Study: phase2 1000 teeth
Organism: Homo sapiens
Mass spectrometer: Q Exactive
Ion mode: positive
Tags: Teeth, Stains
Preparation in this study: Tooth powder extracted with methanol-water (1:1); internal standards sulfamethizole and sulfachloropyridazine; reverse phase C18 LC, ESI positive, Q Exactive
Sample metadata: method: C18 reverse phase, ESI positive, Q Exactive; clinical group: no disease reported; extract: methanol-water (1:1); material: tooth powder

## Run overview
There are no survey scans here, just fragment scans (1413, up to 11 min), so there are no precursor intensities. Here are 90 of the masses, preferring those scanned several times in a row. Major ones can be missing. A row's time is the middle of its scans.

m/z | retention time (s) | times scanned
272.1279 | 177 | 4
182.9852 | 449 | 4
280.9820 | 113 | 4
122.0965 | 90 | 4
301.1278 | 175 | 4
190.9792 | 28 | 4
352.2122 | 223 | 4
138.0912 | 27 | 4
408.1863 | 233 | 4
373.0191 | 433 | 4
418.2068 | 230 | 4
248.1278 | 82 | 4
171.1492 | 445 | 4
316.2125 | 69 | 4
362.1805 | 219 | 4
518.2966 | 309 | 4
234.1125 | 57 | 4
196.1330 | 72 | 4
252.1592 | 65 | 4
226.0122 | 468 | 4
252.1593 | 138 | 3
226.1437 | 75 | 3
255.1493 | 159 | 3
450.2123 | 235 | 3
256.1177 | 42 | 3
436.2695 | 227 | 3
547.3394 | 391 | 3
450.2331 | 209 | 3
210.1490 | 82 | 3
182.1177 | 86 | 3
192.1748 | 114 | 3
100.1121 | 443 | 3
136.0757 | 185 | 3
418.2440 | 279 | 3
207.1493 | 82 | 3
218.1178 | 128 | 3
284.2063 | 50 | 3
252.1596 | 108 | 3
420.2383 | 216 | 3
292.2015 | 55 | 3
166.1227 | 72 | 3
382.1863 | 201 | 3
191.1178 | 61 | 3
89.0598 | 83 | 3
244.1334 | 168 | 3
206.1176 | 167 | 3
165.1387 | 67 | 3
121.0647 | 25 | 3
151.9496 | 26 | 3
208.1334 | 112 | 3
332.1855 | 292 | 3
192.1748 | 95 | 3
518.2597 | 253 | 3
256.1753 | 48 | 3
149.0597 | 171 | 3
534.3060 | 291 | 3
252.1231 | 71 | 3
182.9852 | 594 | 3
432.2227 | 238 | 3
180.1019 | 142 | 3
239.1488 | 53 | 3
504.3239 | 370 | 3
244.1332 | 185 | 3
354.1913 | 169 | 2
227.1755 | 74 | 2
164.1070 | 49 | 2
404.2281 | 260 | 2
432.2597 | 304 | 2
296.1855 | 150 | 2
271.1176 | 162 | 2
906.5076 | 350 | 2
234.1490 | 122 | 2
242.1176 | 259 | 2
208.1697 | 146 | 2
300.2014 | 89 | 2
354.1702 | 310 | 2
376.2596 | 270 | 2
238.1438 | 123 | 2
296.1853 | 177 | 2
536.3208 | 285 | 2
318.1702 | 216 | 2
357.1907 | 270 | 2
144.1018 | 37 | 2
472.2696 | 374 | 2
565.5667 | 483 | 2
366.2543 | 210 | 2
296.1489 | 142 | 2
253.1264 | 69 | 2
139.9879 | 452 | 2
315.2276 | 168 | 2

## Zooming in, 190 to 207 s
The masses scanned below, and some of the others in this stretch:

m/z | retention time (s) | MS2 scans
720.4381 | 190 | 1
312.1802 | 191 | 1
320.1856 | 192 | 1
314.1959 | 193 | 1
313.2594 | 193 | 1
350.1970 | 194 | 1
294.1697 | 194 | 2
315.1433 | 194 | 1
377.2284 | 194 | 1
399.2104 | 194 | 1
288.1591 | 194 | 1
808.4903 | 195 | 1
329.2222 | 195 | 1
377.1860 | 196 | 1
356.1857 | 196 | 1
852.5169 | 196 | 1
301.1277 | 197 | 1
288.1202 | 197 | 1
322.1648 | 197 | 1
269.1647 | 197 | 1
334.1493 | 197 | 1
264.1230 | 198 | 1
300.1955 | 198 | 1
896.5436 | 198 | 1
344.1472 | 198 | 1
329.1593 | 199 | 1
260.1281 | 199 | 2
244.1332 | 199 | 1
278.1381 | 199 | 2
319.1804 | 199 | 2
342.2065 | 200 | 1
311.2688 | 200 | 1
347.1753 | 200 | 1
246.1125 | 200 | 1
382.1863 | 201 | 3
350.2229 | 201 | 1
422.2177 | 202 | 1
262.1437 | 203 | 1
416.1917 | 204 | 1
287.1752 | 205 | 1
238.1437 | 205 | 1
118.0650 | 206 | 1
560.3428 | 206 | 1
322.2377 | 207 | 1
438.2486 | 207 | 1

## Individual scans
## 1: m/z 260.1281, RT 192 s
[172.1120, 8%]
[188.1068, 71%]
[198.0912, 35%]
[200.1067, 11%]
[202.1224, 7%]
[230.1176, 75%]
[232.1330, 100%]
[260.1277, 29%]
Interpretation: Ion formula C15H18NO3+; adduct and structure open. Confidence 0.99.
Peaks: 260.1277 C15H18NO3+ precursor | 232.1330 C14H18NO2+ | 230.1176 C14H16NO2+ | 202.1224 C13H16NO+ | 200.1067 C13H14NO+ | 198.0912 C13H12NO+ | 188.1068 C12H14NO+ | 172.1120 C12H14N+

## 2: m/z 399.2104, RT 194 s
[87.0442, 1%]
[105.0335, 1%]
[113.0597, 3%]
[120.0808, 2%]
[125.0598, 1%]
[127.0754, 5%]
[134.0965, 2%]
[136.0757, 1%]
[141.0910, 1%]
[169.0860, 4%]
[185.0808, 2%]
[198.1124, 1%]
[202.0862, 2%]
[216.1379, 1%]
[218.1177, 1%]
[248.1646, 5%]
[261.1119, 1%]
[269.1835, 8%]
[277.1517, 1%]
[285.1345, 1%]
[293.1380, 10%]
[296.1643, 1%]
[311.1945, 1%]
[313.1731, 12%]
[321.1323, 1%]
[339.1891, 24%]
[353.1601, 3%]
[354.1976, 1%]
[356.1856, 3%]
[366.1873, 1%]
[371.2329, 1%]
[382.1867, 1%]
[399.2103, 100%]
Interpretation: Ion C17H32N2NaO7+, likely [M+Na]+ of C17H32N2O7; structure open. Confidence 0.85. Likely class: Carboxylic acids and derivatives. This scan alone may not settle the call.
Peaks: 399.2103 C17H32N2NaO7+ precursor | 339.1891 C15H28N2NaO5+ | 313.1731 C13H26N2NaO5+ | 311.1945 C14H28N2NaO4+ | 293.1380 C16H21O5+ | 285.1345 C14H21O6+ | 269.1835 C12H26N2NaO3+ | 248.1646 C15H22NO2+ | 202.0862 C12H12NO2+ | 198.1124 C10H16NO3+ | 185.0808 C9H13O4+ | 169.0860 C9H13O3+ | 136.0757 C8H10NO+ | 134.0965 C9H12N+ | 127.0754 C7H11O2+ | 125.0598 C7H9O2+ | 120.0808 C8H10N+ | 113.0597 C6H9O2+ | 105.0335 C7H5O+

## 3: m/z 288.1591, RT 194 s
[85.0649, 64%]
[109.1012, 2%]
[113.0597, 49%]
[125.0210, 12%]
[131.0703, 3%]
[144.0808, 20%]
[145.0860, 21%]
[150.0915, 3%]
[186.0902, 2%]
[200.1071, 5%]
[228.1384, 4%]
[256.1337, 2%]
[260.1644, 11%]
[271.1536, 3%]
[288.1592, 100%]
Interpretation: Ion formula C17H22NO3+; adduct and structure open. Confidence 1.00.
Peaks: 288.1592 C17H22NO3+ precursor | 260.1644 C16H22NO2+ | 228.1384 C15H18NO+ | 200.1071 C13H14NO+ | 150.0915 C9H12NO+ | 145.0860 C7H13O3+ | 144.0808 C10H10N+ | 131.0703 C6H11O3+ | 113.0597 C6H9O2+ | 85.0649 C5H9O+

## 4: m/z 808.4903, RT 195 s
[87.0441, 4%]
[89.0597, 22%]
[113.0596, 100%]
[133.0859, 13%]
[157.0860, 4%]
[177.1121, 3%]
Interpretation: [M+NH4]+ of C36H70O18; best candidate, uncertain: C=C(C)C(=O)OCCOCCOCCOCCOCCOCCOCCOCCOCCOCCOCCOCCOCCOCCOCCOCCO. Confidence 0.66.
Peaks: 133.0859 C6H13O3+ | 113.0596 C6H9O2+ | 89.0597 C4H9O2+ | 87.0441 C4H7O2+
Ranked candidates for C36H70O18 [M+NH4]+: C=C(C)C(=O)OCCOCCOCCOCCOCCOCCOCCOCCOCCOCCOCCOCCOCCOCCOCCOCCO: 66% | something else: 34%

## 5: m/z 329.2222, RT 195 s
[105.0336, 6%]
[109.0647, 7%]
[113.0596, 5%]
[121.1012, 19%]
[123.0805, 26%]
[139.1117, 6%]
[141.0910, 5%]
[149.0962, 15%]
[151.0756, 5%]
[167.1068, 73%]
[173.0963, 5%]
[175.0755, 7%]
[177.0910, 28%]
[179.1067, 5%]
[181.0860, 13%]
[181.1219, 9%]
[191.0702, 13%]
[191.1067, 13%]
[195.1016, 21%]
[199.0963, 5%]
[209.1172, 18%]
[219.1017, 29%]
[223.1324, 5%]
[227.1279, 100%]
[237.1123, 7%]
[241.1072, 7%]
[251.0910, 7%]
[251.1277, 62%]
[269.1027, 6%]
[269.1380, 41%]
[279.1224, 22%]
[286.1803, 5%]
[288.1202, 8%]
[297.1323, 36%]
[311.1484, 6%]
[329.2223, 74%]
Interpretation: Low-mass fragments fit 151.0756 C9H11O2+, 149.0962 C10H13O+, 141.0910 C8H13O2+, 139.1117 C9H15O+, 123.0805 C8H11O+, 121.1012 C9H13+, 113.0596 C6H9O2+, 109.0647 C7H9O+.

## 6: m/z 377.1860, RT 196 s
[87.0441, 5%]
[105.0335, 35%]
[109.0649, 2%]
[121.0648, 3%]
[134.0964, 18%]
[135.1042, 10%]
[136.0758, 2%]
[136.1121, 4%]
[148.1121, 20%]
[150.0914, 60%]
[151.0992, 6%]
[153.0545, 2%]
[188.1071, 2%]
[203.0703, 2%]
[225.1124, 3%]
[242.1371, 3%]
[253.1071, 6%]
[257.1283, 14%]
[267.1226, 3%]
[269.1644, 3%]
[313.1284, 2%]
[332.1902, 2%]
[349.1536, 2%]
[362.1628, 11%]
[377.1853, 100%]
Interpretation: Tentative composition C23H25N2O3+. Confidence 0.57.
Peaks: 377.1853 C23H25N2O3+ precursor | 362.1628 C22H22N2O3+• | 269.1644 C17H21N2O+ | 257.1283 C15H17N2O2+ | 151.0992 C9H13NO+• | 150.0914 C9H12NO+ | 148.1121 C10H14N+ | 136.1121 C9H14N+ | 136.0758 C8H10NO+ | 135.1042 C9H13N+• | 134.0964 C9H12N+ | 121.0648 C8H9O+ | 105.0335 C7H5O+ | 87.0441 C4H7O2+

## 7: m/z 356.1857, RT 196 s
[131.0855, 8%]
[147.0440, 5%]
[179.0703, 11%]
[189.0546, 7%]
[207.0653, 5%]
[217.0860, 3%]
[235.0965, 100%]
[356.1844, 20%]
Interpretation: Ion formula C21H26NO4+; adduct and structure open. Confidence 0.99. Likely class: Benzene and substituted derivatives.
Peaks: 356.1844 C21H26NO4+ precursor | 235.0965 C13H15O4+ | 207.0653 C11H11O4+ | 189.0546 C11H9O3+ | 179.0703 C10H11O3+ | 147.0440 C9H7O2+ | 131.0855 C10H11+

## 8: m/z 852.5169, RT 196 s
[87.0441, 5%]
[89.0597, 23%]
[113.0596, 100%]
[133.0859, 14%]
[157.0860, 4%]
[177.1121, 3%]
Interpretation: Low-mass fragments fit 133.0859 C6H13O3+, 113.0596 C6H9O2+, 89.0597 C4H9O2+. Possible markers: 89.0597 (polyethylene glycol unit).

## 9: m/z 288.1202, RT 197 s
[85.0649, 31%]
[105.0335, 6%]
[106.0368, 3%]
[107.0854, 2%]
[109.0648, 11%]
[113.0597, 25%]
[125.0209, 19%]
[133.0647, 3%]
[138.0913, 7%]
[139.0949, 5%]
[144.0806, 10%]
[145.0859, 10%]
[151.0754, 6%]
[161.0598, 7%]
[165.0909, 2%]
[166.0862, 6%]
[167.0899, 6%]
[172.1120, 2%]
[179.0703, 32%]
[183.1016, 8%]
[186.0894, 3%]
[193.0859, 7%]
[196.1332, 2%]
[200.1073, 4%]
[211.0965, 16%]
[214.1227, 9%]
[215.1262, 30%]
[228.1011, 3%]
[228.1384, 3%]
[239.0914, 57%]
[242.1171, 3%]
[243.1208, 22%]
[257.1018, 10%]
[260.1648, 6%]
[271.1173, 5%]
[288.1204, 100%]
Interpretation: Tentative composition C14H19NNaO4+. Confidence 0.85.
Peaks: 288.1204 C14H19NNaO4+ precursor | 257.1018 C13H16NNaO3+• | 228.1011 C14H14NO2+ | 214.1227 C14H16NO+ | 211.0965 C11H15O4+ | 200.1073 C13H14NO+ | 193.0859 C11H13O3+ | 186.0894 C10H13NNaO+ | 183.1016 C10H15O3+ | 179.0703 C10H11O3+ | 166.0862 C9H12NO2+ | 161.0598 C10H9O2+ | 151.0754 C9H11O2+ | 145.0859 C7H13O3+ | 144.0806 C10H10N+ | 138.0913 C8H12NO+ | 133.0647 C9H9O+ | 125.0209 C4H6NaO3+ | 113.0597 C6H9O2+ | 109.0648 C7H9O+ | 105.0335 C7H5O+ | 85.0649 C5H9O+

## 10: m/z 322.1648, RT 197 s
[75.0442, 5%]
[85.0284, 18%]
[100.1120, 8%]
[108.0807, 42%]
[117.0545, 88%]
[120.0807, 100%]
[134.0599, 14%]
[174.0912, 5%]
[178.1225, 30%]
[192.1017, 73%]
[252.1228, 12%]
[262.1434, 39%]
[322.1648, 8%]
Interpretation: Tentative composition C17H24NO5+. Confidence 0.80.
Peaks: 322.1648 C17H24NO5+ precursor | 262.1434 C15H20NO3+ | 252.1228 C13H18NO4+ | 192.1017 C11H14NO2+ | 178.1225 C11H16NO+ | 174.0912 C11H12NO+ | 134.0599 C8H8NO+ | 120.0807 C8H10N+ | 117.0545 C5H9O3+ | 108.0807 C7H10N+ | 100.1120 C6H14N+ | 85.0284 C4H5O2+ | 75.0442 C3H7O2+

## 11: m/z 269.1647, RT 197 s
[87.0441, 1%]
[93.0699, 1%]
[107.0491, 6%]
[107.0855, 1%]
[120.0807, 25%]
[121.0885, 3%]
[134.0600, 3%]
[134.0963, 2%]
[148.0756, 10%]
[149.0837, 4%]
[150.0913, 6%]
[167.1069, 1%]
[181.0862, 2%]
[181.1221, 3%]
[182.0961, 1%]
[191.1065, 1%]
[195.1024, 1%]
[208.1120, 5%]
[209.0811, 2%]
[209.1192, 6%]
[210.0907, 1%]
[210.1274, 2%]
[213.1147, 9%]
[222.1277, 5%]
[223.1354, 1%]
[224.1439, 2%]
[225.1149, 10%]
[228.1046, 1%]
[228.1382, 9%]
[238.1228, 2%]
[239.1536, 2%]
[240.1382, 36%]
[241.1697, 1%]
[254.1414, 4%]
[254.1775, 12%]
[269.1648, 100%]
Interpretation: Ion C17H21N2O+, likely [M+H]+ of C17H20N2O; structure open. Confidence 0.84.
Peaks: 269.1648 C17H21N2O+ precursor | 254.1414 C16H18N2O+• | 240.1382 C16H18NO+ | 239.1536 C16H19N2+ | 238.1228 C16H16NO+ | 228.1382 C15H18NO+ | 225.1149 C15H15NO+• | 224.1439 C16H18N+ | 222.1277 C16H16N+ | 213.1147 C14H15NO+• | 210.1274 C15H16N+ | 210.0907 C14H12NO+ | 209.1192 C15H15N+• | 208.1120 C15H14N+ | 150.0913 C9H12NO+ | 149.0837 C9H11NO+• | 148.0756 C9H10NO+ | 134.0963 C9H12N+ | 134.0600 C8H8NO+ | 120.0807 C8H10N+ | 107.0491 C7H7O+
Ranked candidates for C17H20N2O [M+H]+: Michler`s ketone, CN(C)c1ccc(C(=O)c2ccc(N(C)C)cc2)cc1: 12% | something else: 88%

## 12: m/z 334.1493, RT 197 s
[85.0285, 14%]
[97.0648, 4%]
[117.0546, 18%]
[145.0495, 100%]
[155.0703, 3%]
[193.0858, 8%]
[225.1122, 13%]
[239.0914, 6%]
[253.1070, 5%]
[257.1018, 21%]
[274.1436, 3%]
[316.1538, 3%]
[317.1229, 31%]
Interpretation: Tentative composition C14H24NO8+. Confidence 0.88.
Peaks: 317.1229 C14H21O8+ | 257.1018 C12H17O6+ | 253.1070 C13H17O5+ | 239.0914 C12H15O5+ | 225.1122 C12H17O4+ | 193.0858 C11H13O3+ | 145.0495 C6H9O4+ | 117.0546 C5H9O3+ | 97.0648 C6H9O+ | 85.0285 C4H5O2+

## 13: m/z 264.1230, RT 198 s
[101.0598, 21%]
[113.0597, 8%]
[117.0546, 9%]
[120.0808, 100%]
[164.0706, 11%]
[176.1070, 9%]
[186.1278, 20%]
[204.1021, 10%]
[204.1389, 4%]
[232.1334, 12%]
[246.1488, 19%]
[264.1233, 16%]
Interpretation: Ion formula C14H18NO4+; adduct and structure open. Confidence 0.98.
Peaks: 264.1233 C14H18NO4+ precursor | 204.1021 C12H14NO2+ | 186.1278 C13H16N+ | 176.1070 C11H14NO+ | 164.0706 C9H10NO2+ | 120.0808 C8H10N+ | 117.0546 C5H9O3+ | 113.0597 C6H9O2+ | 101.0598 C5H9O2+

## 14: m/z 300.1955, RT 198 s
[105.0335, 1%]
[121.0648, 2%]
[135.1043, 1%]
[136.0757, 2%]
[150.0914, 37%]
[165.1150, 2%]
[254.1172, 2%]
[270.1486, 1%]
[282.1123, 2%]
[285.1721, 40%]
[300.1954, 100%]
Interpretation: Ion formula C19H26NO2+; adduct and structure open. May be an in-source fragment. Confidence 0.95.
Peaks: 300.1954 C19H26NO2+ precursor | 285.1721 C18H23NO2+• | 150.0914 C9H12NO+ | 136.0757 C8H10NO+

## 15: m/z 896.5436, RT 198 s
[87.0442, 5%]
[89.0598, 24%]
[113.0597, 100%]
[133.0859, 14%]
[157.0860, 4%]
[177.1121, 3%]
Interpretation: Low-mass fragments fit 133.0859 C6H13O3+, 113.0597 C6H9O2+, 89.0598 C4H9O2+, 87.0442 C4H7O2+. Possible markers: 89.0598 (polyethylene glycol unit).

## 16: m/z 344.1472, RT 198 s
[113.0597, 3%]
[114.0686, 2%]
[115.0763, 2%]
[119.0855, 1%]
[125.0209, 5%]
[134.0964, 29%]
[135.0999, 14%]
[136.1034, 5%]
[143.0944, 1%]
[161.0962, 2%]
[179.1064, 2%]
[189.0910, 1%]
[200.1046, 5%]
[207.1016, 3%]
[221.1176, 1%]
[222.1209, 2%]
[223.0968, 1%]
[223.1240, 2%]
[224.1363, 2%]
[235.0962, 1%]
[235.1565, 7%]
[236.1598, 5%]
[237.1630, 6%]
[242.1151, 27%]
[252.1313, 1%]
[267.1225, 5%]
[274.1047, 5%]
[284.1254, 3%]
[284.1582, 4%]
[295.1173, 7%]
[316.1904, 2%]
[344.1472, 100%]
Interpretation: Tentative composition C17H23NNaO5+. Another ion of the same compound would help confirm this. Confidence 0.78.
Peaks: 344.1472 C17H23NNaO5+ precursor | 284.1254 C15H19NNaO3+ | 274.1047 C13H17NNaO4+ | 267.1225 C14H19O5+ | 242.1151 C13H17NNaO2+ | 235.1565 C14H21NO2+• | 235.0962 C13H15O4+ | 223.0968 C12H15O4+ | 207.1016 C12H15O3+ | 200.1046 C11H15NNaO+ | 179.1064 C11H15O2+ | 161.0962 C11H13O+ | 134.0964 C9H12N+ | 125.0209 C4H6NaO3+ | 119.0855 C9H11+ | 115.0763 C6H11O2+ | 113.0597 C6H9O2+

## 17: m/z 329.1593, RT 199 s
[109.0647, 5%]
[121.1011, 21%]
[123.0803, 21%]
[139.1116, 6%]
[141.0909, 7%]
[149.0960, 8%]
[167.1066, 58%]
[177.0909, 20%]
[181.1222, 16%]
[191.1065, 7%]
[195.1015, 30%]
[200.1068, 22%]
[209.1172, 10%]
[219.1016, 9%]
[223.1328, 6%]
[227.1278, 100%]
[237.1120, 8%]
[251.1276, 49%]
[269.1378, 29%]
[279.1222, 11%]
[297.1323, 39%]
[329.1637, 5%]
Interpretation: Ion C16H25O7+, likely [M+H]+ of C16H24O7; structure open. Confidence 0.83.
Peaks: 297.1323 C15H21O6+ | 279.1222 C15H19O5+ | 269.1378 C14H21O5+ | 251.1276 C14H19O4+ | 237.1120 C13H17O4+ | 227.1278 C12H19O4+ | 223.1328 C13H19O3+ | 219.1016 C13H15O3+ | 209.1172 C12H17O3+ | 195.1015 C11H15O3+ | 191.1065 C12H15O2+ | 181.1222 C11H17O2+ | 177.0909 C11H13O2+ | 167.1066 C10H15O2+ | 149.0960 C10H13O+ | 141.0909 C8H13O2+ | 139.1116 C9H15O+ | 123.0803 C8H11O+ | 121.1011 C9H13+ | 109.0647 C7H9O+

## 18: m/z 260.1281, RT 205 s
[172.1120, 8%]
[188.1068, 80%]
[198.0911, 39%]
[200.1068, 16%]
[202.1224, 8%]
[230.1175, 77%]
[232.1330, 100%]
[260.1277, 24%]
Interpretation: Ion formula C15H18NO3+; adduct and structure open. Confidence 0.99.
Peaks: 260.1277 C15H18NO3+ precursor | 232.1330 C14H18NO2+ | 230.1175 C14H16NO2+ | 202.1224 C13H16NO+ | 200.1068 C13H14NO+ | 198.0911 C13H12NO+ | 188.1068 C12H14NO+ | 172.1120 C12H14N+

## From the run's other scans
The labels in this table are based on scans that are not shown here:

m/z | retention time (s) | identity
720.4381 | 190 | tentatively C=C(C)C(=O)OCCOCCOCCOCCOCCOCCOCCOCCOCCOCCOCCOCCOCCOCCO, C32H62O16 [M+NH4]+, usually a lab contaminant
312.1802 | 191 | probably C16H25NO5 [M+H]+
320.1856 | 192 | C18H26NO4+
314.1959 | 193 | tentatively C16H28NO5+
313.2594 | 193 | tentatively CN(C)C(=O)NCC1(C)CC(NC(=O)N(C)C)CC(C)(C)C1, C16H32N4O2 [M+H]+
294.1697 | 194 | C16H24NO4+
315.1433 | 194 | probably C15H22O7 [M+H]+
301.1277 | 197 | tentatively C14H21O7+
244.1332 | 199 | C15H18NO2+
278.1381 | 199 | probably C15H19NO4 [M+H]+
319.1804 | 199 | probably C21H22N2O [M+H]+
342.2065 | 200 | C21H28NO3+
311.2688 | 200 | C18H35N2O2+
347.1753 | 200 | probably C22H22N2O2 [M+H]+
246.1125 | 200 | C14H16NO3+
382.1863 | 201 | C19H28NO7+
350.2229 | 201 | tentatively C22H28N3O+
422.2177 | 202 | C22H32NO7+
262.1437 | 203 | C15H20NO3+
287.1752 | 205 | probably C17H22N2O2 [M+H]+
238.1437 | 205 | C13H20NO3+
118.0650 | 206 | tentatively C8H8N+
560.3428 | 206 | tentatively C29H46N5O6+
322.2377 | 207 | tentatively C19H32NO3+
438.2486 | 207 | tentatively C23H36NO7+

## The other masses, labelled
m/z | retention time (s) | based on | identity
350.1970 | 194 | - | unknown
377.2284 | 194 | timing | probably [M+H]+ of the molecule that gives 399.2104 (C17H32N2O7)
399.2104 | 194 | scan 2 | probably C17H32N2O7 [M+Na]+
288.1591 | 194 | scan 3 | C17H22NO3+
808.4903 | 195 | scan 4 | tentatively C=C(C)C(=O)OCCOCCOCCOCCOCCOCCOCCOCCOCCOCCOCCOCCOCCOCCOCCOCCO, C36H70O18 [M+NH4]+, usually a lab contaminant
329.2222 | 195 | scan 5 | unknown
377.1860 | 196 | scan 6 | tentatively C23H25N2O3+
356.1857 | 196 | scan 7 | C21H26NO4+
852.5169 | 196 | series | probably a PEG-type polymer or detergent, one of a series 44.026 Da apart in neutral mass
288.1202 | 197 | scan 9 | tentatively C14H19NNaO4+
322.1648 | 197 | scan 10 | tentatively C17H24NO5+
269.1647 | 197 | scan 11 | probably C17H20N2O [M+H]+
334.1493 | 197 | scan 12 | tentatively C14H24NO8+
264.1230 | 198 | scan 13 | C14H18NO4+
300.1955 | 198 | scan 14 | C19H26NO2+
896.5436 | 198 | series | probably a PEG-type polymer or detergent, one of a series 44.026 Da apart in neutral mass
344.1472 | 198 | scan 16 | tentatively C17H23NNaO5+
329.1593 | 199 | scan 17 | probably C16H24O7 [M+H]+
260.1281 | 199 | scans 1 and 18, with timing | probably [M+H-H2O]+ of the molecule that gives 278.1381 (C15H19NO4)
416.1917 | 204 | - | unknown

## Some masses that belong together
- At 194 s, 2 masses probably come from one molecule, C17H32N2O7: 399.2104 [M+Na]+ and 377.2284 [M+H]+.
- At 199 s, 2 masses probably come from one molecule, C15H19NO4: 278.1381 [M+H]+ and 260.1281 [M+H-H2O]+.